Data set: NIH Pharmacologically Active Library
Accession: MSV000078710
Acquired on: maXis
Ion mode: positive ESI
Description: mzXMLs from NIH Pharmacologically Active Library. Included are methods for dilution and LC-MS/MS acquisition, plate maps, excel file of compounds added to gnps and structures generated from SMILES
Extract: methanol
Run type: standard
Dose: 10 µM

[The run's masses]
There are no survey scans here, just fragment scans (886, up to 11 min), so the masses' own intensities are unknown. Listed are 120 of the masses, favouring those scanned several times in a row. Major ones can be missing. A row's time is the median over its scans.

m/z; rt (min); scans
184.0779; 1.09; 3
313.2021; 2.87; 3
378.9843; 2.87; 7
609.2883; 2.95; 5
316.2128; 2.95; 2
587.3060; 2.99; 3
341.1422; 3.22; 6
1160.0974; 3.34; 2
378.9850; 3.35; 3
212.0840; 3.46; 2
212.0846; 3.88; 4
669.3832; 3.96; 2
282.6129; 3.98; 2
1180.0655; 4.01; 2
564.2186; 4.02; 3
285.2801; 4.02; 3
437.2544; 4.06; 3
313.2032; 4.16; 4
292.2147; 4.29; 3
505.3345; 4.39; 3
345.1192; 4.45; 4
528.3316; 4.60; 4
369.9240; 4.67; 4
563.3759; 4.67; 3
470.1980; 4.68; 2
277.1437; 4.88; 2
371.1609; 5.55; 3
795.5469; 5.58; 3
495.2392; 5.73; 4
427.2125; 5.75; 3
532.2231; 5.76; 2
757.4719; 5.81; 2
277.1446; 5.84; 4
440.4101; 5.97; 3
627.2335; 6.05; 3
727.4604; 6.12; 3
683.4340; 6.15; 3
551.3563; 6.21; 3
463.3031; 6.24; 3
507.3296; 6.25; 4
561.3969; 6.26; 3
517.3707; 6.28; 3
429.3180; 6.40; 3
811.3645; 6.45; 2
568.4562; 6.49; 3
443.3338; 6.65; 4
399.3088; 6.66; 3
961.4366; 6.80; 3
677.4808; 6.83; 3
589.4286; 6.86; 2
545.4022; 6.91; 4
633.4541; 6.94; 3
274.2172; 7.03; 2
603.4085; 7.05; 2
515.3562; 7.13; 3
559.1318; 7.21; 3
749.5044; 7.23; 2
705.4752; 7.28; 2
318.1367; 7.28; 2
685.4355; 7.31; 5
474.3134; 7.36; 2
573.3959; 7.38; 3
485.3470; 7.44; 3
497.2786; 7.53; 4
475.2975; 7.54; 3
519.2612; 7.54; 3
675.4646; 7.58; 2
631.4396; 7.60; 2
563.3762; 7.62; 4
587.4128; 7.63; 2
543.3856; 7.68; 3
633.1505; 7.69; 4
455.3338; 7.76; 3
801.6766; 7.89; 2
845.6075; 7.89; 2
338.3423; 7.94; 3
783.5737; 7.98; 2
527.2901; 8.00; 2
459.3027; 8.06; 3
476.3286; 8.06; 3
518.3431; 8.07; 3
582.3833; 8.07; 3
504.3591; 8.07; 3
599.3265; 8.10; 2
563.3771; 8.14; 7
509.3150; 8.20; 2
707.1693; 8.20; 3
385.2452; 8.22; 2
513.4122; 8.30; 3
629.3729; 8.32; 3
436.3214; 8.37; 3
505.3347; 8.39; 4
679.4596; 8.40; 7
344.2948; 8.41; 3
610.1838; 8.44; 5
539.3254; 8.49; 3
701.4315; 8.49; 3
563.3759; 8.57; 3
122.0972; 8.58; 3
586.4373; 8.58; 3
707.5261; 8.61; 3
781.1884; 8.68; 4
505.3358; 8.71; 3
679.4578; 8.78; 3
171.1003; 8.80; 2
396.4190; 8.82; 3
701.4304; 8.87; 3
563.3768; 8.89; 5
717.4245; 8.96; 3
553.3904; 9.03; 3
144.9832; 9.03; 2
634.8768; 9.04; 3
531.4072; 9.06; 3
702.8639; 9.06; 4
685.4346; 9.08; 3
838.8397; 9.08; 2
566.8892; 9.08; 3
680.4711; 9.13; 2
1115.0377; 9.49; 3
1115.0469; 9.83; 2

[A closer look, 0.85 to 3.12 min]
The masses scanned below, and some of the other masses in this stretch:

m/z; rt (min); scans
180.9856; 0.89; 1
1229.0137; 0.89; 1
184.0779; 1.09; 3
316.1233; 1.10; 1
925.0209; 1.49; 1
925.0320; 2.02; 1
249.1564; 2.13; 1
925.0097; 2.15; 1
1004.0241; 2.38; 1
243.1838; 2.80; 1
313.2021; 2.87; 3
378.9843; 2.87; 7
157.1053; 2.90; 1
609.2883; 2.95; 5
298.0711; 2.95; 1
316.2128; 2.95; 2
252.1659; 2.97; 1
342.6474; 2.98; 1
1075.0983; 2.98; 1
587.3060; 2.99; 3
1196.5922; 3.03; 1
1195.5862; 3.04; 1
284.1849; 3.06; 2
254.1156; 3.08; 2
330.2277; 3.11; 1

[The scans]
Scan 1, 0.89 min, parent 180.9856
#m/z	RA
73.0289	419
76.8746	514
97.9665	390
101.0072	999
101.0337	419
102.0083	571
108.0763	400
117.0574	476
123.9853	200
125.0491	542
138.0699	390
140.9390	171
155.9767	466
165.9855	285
[M+H]+ of C2H4N4O2S2, probably 5-amino-1,3,4-thiadiazole-2-sulfonamide, Nc1nnc(S(N)(=O)=O)s1. Some main peaks are unassigned, so the spectrum may be mixed.

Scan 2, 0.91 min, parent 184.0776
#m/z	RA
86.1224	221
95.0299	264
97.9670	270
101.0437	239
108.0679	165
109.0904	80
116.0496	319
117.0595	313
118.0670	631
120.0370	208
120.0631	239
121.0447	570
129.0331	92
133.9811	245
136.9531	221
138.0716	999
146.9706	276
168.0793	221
Ion C9H11FNO2+, likely [M+H]+ of C9H10FNO2; structure open.
Structure candidates for C9H10FNO2 [M+H]+, most likely first: 0.43 4-fluorophenylalanine, NC(Cc1ccc(F)cc1)C(=O)O; 0.09 m-fluoro-phenylalanine, NC(Cc1cccc(F)c1)C(=O)O; 0.07 2-fluorophenylalanine, NC(Cc1ccccc1F)C(=O)O; 0.41 none of these
Annotated peaks: m/z 138.0716 C8H9FN+ (CH2O2 lost); m/z 129.0331 C6H6FO2+ (C3H5N lost); m/z 121.0447 C8H6F+ (CH5NO2 lost); m/z 118.0670 C5H9FNO+ (C4H2O lost); m/z 95.0299 C6H4F+ (C3H7NO2 lost)

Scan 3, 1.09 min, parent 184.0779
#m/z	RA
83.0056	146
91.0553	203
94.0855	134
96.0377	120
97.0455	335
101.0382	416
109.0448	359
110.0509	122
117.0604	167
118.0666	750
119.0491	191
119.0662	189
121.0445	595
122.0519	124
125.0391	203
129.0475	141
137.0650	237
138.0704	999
Tentatively 4-fluorophenylalanine, NC(Cc1ccc(F)cc1)C(=O)O (C9H10FNO2, [M+H]+).
Structure candidates for C9H10FNO2 [M+H]+, most likely first: 0.57 4-fluorophenylalanine, NC(Cc1ccc(F)cc1)C(=O)O; 0.14 m-fluoro-phenylalanine, NC(Cc1cccc(F)c1)C(=O)O; 0.14 2-fluorophenylalanine, NC(Cc1ccccc1F)C(=O)O; 0.15 none of these
Annotated peaks: m/z 138.0704 C8H9FN+ (CH2O2 lost); m/z 125.0391 C7H6FO+ (C2H5NO lost); m/z 121.0445 C8H6F+ (CH5NO2 lost); m/z 109.0448 C7H6F+ (C2H5NO2 lost); m/z 97.0455 C6H6F+ (C3H5NO2 lost)

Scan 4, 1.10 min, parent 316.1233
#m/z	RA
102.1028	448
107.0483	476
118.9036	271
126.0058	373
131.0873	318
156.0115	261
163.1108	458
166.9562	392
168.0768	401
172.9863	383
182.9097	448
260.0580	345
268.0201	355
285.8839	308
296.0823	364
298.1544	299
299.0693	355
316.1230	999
Ion formula C17H19ClN3O+; adduct and structure open. This scan alone may not settle the call. Some main peaks are unassigned, so the spectrum may be mixed.

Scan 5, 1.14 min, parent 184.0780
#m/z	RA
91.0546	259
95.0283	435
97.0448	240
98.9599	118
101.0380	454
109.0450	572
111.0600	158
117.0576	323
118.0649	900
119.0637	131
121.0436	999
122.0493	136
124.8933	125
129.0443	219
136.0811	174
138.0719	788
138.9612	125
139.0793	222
[M+H]+ of C9H10FNO2; a weak lead is 4-fluorophenylalanine, NC(Cc1ccc(F)cc1)C(=O)O or something close to it.
Structure candidates for C9H10FNO2 [M+H]+, most likely first: 0.43 4-fluorophenylalanine, NC(Cc1ccc(F)cc1)C(=O)O; 0.08 m-fluoro-phenylalanine, NC(Cc1cccc(F)c1)C(=O)O; 0.07 2-fluorophenylalanine, NC(Cc1ccccc1F)C(=O)O; 0.42 none of these
Annotated peaks: m/z 138.0719 C8H9FN+ (CH2O2 lost); m/z 121.0436 C8H6F+ (CH5NO2 lost); m/z 111.0600 C7H8F+ (C2H3NO2 lost); m/z 109.0450 C7H6F+ (C2H5NO2 lost); m/z 97.0448 C6H6F+ (C3H5NO2 lost); m/z 95.0283 C6H4F+ (C3H7NO2 lost)

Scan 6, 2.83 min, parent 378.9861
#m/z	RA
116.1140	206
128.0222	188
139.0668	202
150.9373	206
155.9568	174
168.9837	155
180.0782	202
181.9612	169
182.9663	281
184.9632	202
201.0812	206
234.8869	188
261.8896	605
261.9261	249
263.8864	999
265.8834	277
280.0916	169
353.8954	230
Reads as inorganic or metal-containing ion. This scan alone may not settle the call.

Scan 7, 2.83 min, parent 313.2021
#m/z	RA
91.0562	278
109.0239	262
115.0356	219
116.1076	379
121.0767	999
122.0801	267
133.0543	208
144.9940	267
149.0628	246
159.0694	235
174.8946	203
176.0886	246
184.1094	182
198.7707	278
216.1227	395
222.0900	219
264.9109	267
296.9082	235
Best ion formula, uncertain: C18H25N4O+. This scan alone may not settle the call. Some main peaks are unassigned, so the spectrum may be mixed.

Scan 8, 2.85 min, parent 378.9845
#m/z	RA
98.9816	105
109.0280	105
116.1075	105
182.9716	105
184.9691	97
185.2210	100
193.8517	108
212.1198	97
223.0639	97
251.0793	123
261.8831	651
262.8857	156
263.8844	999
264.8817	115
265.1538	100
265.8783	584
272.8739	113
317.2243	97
Reads as inorganic or metal-containing ion. This scan alone may not settle the call.

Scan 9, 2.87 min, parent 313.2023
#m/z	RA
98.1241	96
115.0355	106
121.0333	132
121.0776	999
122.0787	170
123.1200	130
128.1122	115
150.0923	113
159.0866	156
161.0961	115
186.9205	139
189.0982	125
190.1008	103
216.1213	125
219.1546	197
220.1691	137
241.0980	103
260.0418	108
Ion C18H25N4O+, likely [M+H]+ of C18H24N4O; structure open. Some main peaks are unassigned, so the spectrum may be mixed.

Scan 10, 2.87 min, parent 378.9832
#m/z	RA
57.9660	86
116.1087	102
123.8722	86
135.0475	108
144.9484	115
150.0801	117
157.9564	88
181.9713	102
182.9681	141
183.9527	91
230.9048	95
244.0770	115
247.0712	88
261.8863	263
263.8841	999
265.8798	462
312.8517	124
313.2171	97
Reads as inorganic or metal-containing ion. This scan alone may not settle the call.

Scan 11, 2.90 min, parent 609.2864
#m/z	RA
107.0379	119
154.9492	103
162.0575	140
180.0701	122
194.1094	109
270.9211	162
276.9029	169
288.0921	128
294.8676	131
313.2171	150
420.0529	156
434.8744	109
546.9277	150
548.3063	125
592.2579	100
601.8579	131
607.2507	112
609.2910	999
Best ion formula, uncertain: C29H46NaO12+. Another ion of the same compound would help confirm this. Some main peaks are unassigned, so the spectrum may be mixed.

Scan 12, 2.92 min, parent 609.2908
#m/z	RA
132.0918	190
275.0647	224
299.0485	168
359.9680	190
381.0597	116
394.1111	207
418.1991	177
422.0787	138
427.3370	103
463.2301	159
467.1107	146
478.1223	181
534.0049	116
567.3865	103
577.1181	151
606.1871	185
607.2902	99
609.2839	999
Ion formula C29H46NaO12+; adduct and structure open. Another ion of the same compound would help confirm this.

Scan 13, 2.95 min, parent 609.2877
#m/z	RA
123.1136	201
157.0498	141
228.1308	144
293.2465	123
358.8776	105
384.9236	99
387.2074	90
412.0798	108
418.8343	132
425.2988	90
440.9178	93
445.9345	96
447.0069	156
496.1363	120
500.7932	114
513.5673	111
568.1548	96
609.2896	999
Ion formula C29H46NaO12+; adduct and structure open. Another ion of the same compound would help confirm this.

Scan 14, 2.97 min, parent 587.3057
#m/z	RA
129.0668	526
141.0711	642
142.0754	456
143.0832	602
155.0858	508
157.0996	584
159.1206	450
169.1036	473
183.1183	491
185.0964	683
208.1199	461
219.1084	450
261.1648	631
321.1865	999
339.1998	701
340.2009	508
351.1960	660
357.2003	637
[M+H]+ of C29H46O12; a weak lead is Dihydroouabain, CC1OC(OC2CC(O)C3(CO)C4C(O)CC5(C)C(C6COC(=O)C6)CCC5(O)C4CCC3(O)C2)C(O)C(O)C1O or something close to it. Some main peaks are unassigned, so the spectrum may be mixed.

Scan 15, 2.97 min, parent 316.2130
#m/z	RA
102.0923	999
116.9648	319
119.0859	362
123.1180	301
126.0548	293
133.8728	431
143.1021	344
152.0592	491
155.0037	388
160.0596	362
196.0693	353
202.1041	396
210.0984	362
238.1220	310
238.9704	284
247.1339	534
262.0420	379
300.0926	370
Best ion formula, uncertain: C16H30NO5+. This scan alone may not settle the call. Some main peaks are unassigned, so the spectrum may be mixed.

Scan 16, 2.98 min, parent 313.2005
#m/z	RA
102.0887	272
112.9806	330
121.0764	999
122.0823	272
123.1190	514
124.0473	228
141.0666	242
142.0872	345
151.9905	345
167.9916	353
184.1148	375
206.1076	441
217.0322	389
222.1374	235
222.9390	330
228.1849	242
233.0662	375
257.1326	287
Best ion formula, uncertain: C18H25N4O+. This scan alone may not settle the call. Some main peaks are unassigned, so the spectrum may be mixed.

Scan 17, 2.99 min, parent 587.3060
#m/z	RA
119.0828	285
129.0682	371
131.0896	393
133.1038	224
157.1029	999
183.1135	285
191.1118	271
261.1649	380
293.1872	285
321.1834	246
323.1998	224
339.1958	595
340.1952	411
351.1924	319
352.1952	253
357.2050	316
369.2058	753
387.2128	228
Ion formula C29H47O12+; adduct and structure open. Some main peaks are unassigned, so the spectrum may be mixed.

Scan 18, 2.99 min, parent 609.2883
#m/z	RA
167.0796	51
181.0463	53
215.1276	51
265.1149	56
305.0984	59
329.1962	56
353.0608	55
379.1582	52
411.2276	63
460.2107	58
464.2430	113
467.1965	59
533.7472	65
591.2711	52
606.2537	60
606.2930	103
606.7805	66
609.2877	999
Elutes with scan 14, and the two masses fit one molecule, C29H46O12, as [M+H]+ there and [M+Na]+ here. That would make the ion C29H46NaO12+.

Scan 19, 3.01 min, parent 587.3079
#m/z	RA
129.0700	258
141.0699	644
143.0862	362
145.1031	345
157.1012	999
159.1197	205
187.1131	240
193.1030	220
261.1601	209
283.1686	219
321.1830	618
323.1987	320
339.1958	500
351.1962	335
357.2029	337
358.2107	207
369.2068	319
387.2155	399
Dihydroouabain, CC1OC(OC2CC(O)C3(CO)C4C(O)CC5(C)C(C6COC(=O)C6)CCC5(O)C4CCC3(O)C2)C(O)C(O)C1O or a close isomer (C29H46O12, [M+H]+).
Annotated peaks: m/z 369.2068 C16H33O9+; m/z 351.1962 C16H31O8+; m/z 321.1830 C22H25O2+; m/z 283.1686 C19H23O2+; m/z 261.1601 C20H21+; m/z 187.1131 C13H15O+; m/z 157.1012 C12H13+; m/z 143.0862 C11H11+; m/z 141.0699 C11H9+; m/z 129.0700 C10H9+

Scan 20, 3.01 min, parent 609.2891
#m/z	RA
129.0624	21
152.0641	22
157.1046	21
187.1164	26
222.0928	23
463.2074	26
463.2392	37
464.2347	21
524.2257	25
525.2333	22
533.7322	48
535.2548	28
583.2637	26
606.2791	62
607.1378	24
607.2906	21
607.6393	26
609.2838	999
Elutes with scan 19, and together they fit one molecule, C29H46O12, as [M+H]+ there and [M+Na]+ here. That would make the ion C29H46NaO12+.

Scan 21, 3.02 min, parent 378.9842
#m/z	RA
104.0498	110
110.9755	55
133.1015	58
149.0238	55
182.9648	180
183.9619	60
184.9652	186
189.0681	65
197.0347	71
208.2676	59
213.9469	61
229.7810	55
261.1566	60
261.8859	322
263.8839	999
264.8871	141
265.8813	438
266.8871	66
Reads as inorganic or metal-containing ion.

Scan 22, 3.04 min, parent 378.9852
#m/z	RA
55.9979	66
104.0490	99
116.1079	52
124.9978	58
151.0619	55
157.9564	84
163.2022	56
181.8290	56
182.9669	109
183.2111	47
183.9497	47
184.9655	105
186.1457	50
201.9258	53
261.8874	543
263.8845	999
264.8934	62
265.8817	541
Reads as inorganic or metal-containing ion.

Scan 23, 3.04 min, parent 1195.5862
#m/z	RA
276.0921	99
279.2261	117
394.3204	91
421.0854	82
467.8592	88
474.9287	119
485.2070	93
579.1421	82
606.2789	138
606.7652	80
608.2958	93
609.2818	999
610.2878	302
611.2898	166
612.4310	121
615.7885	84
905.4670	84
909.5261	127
Comes out with scan 19, and together they fit one molecule, C29H46O12, as [M+H]+ there and [2M+Na]+ here. The ion is then C58H92NaO24+.

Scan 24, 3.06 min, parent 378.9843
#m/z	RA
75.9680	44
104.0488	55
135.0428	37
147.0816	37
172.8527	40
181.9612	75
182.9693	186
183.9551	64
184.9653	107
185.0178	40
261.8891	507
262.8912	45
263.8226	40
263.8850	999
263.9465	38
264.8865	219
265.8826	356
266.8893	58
Reads as inorganic or metal-containing ion.

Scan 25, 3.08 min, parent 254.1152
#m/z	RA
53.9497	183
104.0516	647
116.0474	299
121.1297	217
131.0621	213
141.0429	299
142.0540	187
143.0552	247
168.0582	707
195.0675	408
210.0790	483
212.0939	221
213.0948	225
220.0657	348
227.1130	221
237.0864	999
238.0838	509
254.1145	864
Tentatively Triamterene, Nc1nc(N)c2nc(-c3ccccc3)c(N)nc2n1 (C12H11N7, [M+H]+).

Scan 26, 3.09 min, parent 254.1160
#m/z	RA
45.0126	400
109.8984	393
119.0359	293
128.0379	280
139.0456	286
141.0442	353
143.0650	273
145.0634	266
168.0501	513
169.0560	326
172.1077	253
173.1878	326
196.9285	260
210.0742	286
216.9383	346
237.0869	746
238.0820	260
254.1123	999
Tentatively Triamterene, Nc1nc(N)c2nc(-c3ccccc3)c(N)nc2n1 (C12H11N7, [M+H]+). Some main peaks are unassigned, so the spectrum may be mixed.

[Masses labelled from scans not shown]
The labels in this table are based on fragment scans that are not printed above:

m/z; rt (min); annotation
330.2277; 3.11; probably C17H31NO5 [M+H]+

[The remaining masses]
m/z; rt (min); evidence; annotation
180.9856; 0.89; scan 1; likely 5-amino-1,3,4-thiadiazole-2-sulfonamide, C2H4N4O2S2 [M+H]+ (the spectrum may be mixed)
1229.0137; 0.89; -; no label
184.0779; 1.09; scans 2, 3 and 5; tentatively 4-fluorophenylalanine, C9H10FNO2 [M+H]+
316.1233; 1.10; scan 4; probably C17H19ClN3O+ (the spectrum may be mixed)
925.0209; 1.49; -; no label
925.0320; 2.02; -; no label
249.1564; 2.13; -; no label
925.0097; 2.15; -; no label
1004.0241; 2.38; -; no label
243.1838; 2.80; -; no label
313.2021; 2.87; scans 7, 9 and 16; probably C18H24N4O [M+H]+ (the spectrum may be mixed)
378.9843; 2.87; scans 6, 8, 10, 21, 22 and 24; probably an inorganic or metal-containing ion
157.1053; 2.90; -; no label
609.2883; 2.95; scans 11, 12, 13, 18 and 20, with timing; probably [M+Na]+ of the molecule that gives 587.3060 (Dihydroouabain or an isomer)
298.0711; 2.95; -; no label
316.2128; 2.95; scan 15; tentatively C16H30NO5+ (the spectrum may be mixed)
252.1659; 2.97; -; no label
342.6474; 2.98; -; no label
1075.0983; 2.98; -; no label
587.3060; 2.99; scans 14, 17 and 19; Dihydroouabain or an isomer, C29H46O12 [M+H]+
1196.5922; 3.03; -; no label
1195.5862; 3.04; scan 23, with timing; probably [2M+Na]+ of the molecule that gives 587.3060 (Dihydroouabain or an isomer)
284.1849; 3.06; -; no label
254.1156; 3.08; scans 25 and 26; tentatively Triamterene, C12H11N7 [M+H]+

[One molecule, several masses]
- At 2.99 min, 3 masses probably come from one molecule, Dihydroouabain or an isomer (C29H46O12): 587.3060 [M+H]+, 609.2883 [M+Na]+ and 1195.5862 [2M+Na]+.